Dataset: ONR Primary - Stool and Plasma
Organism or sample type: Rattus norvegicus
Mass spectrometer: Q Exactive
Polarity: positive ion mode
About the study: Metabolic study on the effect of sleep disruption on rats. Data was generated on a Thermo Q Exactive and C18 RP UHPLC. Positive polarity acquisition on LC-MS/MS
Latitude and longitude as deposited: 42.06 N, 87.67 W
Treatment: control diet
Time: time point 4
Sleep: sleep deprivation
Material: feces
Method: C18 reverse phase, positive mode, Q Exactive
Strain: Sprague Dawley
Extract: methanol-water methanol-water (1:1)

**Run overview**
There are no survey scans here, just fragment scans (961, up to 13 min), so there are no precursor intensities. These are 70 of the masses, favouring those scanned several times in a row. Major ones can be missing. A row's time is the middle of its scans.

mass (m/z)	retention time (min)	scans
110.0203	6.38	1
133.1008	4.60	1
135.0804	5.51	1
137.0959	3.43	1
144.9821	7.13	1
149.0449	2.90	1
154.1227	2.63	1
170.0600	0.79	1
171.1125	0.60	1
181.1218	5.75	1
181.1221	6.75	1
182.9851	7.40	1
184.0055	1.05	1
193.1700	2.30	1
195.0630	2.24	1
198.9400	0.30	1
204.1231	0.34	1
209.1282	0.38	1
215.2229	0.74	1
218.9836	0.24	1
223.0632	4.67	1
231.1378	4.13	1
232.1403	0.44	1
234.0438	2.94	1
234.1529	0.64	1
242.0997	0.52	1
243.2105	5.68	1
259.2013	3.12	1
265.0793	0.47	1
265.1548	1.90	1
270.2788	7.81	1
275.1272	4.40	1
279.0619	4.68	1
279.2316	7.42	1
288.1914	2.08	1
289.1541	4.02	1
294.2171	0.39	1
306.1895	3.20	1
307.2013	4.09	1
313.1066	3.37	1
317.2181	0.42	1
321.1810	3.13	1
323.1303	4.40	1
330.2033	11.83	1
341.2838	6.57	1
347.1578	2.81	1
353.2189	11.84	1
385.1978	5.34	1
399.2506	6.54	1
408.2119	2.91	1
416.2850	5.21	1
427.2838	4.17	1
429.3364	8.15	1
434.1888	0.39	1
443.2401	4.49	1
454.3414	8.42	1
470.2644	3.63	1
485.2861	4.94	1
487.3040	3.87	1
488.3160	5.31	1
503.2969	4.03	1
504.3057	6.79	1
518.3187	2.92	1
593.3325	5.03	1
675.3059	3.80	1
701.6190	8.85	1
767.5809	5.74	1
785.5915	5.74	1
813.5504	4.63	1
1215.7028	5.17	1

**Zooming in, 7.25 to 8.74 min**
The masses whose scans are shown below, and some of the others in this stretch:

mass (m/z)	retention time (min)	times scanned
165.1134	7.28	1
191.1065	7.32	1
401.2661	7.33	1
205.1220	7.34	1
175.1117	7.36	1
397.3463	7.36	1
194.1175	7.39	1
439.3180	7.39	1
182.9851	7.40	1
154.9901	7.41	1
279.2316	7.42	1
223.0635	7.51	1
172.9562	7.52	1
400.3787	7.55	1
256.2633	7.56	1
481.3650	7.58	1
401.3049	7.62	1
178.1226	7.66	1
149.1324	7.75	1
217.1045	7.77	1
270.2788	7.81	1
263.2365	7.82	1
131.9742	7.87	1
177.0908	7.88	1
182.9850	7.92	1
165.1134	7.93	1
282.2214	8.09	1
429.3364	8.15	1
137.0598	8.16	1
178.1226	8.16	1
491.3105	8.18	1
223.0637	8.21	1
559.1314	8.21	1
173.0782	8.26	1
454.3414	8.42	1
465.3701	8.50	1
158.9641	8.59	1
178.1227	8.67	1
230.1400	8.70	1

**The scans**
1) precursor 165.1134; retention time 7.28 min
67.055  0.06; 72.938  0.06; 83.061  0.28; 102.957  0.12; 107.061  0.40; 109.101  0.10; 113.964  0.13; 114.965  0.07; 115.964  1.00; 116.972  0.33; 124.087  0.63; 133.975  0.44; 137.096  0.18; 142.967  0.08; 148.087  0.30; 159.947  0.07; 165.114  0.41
Ion formula probably C8H13N4+.

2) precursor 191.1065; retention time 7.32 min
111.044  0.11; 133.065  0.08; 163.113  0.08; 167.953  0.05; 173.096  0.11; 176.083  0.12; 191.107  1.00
Composition C12H15O2+; not identified further.
Peak formulas, by exact mass:
  191.107: C12H15O2+ (precursor)
  176.083: C11H12O2+•
  173.096: C12H13O+ (H2O lost)
  163.113: C11H15O+ (CO lost)
  133.065: C9H9O+ (C3H6O lost)
  111.044: C6H7O2+ (C6H8 lost)

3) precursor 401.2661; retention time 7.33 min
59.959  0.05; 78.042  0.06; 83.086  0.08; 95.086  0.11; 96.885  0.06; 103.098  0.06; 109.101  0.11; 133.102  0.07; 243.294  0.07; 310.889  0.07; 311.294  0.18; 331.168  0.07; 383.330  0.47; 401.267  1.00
Ion formula probably C23H38NaO4+. This ion alone may not settle the call.

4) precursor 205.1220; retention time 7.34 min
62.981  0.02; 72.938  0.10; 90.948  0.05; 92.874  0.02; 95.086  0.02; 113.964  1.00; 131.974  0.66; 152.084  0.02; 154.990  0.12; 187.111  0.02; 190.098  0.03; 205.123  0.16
Reads as inorganic or metal-containing ion.

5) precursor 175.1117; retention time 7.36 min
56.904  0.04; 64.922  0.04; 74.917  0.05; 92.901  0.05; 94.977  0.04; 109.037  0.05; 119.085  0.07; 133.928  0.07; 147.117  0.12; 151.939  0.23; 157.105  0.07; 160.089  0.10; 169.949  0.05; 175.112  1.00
Ion formula probably C12H15O+.

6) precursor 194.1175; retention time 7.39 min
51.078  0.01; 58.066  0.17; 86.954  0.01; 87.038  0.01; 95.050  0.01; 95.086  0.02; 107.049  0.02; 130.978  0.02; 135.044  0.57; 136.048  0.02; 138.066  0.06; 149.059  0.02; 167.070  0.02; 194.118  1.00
[M]+ of C11H16NO2; best candidate, uncertain: (4-carboxyphenyl)methyl-trimethylazanium, C[N+](C)(C)Cc1ccc(C(=O)O)cc1.
Candidates for C11H16NO2 [M]+, with the chance of each:
  (4-carboxyphenyl)methyl-trimethylazanium, C[N+](C)(C)Cc1ccc(C(=O)O)cc1 (56%)
  (3-carboxyphenyl)methyl-trimethylazanium, C[N+](C)(C)Cc1cccc(C(=O)O)c1 (6%)
  something else (38%)
Peak formulas, by exact mass:
  194.118: C11H16NO2+ (precursor)
  135.044: C8H7O2+ (C3H9N lost)
  107.049: C7H7O+ (C4H9NO lost)
  58.066: C3H8N+

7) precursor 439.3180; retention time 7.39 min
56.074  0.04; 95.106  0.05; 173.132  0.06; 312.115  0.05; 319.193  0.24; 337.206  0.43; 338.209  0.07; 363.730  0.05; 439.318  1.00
Ion formula probably C27H44NaO3+. A better scan would help confirm this.

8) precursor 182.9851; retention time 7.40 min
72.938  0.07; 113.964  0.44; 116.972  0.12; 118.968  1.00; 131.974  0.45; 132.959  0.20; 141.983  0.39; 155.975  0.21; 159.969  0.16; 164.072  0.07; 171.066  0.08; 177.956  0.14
Reads as inorganic or metal-containing ion.

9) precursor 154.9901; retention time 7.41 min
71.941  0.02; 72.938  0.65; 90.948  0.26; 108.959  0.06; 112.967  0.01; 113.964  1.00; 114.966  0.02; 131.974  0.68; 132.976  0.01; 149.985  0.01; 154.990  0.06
Reads as inorganic or metal-containing ion.

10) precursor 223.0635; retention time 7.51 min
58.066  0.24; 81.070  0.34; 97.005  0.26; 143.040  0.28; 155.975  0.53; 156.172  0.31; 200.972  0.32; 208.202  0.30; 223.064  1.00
Reads as inorganic or metal-containing ion. A better scan would help confirm this.

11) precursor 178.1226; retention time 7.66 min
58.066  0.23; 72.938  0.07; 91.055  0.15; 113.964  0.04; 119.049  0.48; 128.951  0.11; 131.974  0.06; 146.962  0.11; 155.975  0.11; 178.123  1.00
Composition C11H16NO+; not identified further.
Candidates for C11H16NO [M]+, with the chance of each:
  (2-formylphenyl)methyl-trimethylazanium, C[N+](C)(C)Cc1ccccc1C=O (28%)
  trimethyl(phenacyl)azanium, C[N+](C)(C)CC(=O)c1ccccc1 (17%)
  (3-formylphenyl)methyl-trimethylazanium, C[N+](C)(C)Cc1cccc(C=O)c1 (11%)
  (4-formylphenyl)methyl-trimethylazanium, C[N+](C)(C)Cc1ccc(C=O)cc1 (7%)
  something else (37%)
Peak formulas, by exact mass:
  178.123: C11H16NO+ (precursor)
  119.049: C8H7O+ (C3H9N lost)
  91.055: C7H7+ (C4H9NO lost)
  58.066: C3H8N+

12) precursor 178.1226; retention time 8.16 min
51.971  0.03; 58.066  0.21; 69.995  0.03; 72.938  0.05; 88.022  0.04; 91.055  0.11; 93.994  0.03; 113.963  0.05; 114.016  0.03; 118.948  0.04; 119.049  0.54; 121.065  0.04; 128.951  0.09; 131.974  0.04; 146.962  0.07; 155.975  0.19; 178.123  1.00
Composition C11H16NO+; not identified further.
Candidates for C11H16NO [M]+, with the chance of each:
  (2-formylphenyl)methyl-trimethylazanium, C[N+](C)(C)Cc1ccccc1C=O (28%)
  trimethyl(phenacyl)azanium, C[N+](C)(C)CC(=O)c1ccccc1 (17%)
  (3-formylphenyl)methyl-trimethylazanium, C[N+](C)(C)Cc1cccc(C=O)c1 (11%)
  (4-formylphenyl)methyl-trimethylazanium, C[N+](C)(C)Cc1ccc(C=O)cc1 (7%)
  something else (37%)
Peak formulas, by exact mass:
  178.123: C11H16NO+ (precursor)
  121.065: C8H9O+ (C3H7N lost)
  119.049: C8H7O+ (C3H9N lost)
  91.055: C7H7+ (C4H9NO lost)
  58.066: C3H8N+

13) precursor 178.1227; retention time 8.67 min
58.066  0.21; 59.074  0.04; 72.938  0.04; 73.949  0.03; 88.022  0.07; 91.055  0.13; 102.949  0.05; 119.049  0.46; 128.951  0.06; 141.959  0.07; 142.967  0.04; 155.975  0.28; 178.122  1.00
Composition C11H16NO+; not identified further.
Candidates for C11H16NO [M]+, with the chance of each:
  trimethyl(phenacyl)azanium, C[N+](C)(C)CC(=O)c1ccccc1 (23%)
  (3-formylphenyl)methyl-trimethylazanium, C[N+](C)(C)Cc1cccc(C=O)c1 (18%)
  (2-formylphenyl)methyl-trimethylazanium, C[N+](C)(C)Cc1ccccc1C=O (17%)
  (4-formylphenyl)methyl-trimethylazanium, C[N+](C)(C)Cc1ccc(C=O)cc1 (4%)
  something else (38%)
Peak formulas, by exact mass:
  178.122: C11H16NO+ (precursor)
  119.049: C8H7O+ (C3H9N lost)
  91.055: C7H7+ (C4H9NO lost)
  58.066: C3H8N+

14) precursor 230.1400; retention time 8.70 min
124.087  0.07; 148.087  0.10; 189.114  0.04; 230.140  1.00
Composition C12H16N5+; not identified further.
Peak formulas, by exact mass:
  230.140: C12H16N5+ (precursor)
  189.114: C10H13N4+ (C2H3N lost)
  148.087: C8H10N3+ (C4H6N2 lost)
  124.087: C6H10N3+

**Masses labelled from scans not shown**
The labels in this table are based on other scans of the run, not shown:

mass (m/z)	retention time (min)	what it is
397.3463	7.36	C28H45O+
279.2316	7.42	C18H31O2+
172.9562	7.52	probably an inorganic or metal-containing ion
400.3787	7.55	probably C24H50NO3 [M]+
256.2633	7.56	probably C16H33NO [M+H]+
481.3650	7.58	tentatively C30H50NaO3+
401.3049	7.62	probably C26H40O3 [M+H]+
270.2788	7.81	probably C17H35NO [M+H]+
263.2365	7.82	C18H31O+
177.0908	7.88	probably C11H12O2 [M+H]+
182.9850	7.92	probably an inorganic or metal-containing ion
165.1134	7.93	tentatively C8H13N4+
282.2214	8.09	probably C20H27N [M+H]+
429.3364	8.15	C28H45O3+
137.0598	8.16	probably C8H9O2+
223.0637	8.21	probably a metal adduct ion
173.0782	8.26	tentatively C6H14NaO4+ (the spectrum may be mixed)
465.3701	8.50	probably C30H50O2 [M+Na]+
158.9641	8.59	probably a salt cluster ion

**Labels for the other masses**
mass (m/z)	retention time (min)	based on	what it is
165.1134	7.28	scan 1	tentatively C8H13N4+
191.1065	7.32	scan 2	C12H15O2+
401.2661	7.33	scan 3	tentatively C23H38NaO4+
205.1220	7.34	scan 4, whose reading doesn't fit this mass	no label
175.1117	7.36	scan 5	tentatively C12H15O+
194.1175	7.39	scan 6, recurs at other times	tentatively (4-carboxyphenyl)methyl-trimethylazanium, C11H16NO2 [M]+, usually a lab contaminant (perhaps background, or a peak's tail)
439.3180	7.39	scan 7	tentatively C27H44NaO3+
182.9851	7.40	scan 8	probably an inorganic or metal-containing ion
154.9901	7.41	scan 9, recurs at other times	probably an inorganic or metal-containing ion (perhaps background, or a peak's tail)
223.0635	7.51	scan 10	probably an inorganic or metal-containing ion
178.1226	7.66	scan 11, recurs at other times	C11H16NO+ (perhaps background, or a peak's tail)
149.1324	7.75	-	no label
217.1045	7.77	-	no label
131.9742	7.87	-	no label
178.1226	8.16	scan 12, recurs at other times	C11H16NO+ (perhaps background, or a peak's tail)
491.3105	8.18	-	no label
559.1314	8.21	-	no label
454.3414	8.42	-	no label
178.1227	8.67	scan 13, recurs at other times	C11H16NO+ (perhaps background, or a peak's tail)
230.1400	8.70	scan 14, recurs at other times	C12H16N5+ (perhaps background, or a peak's tail)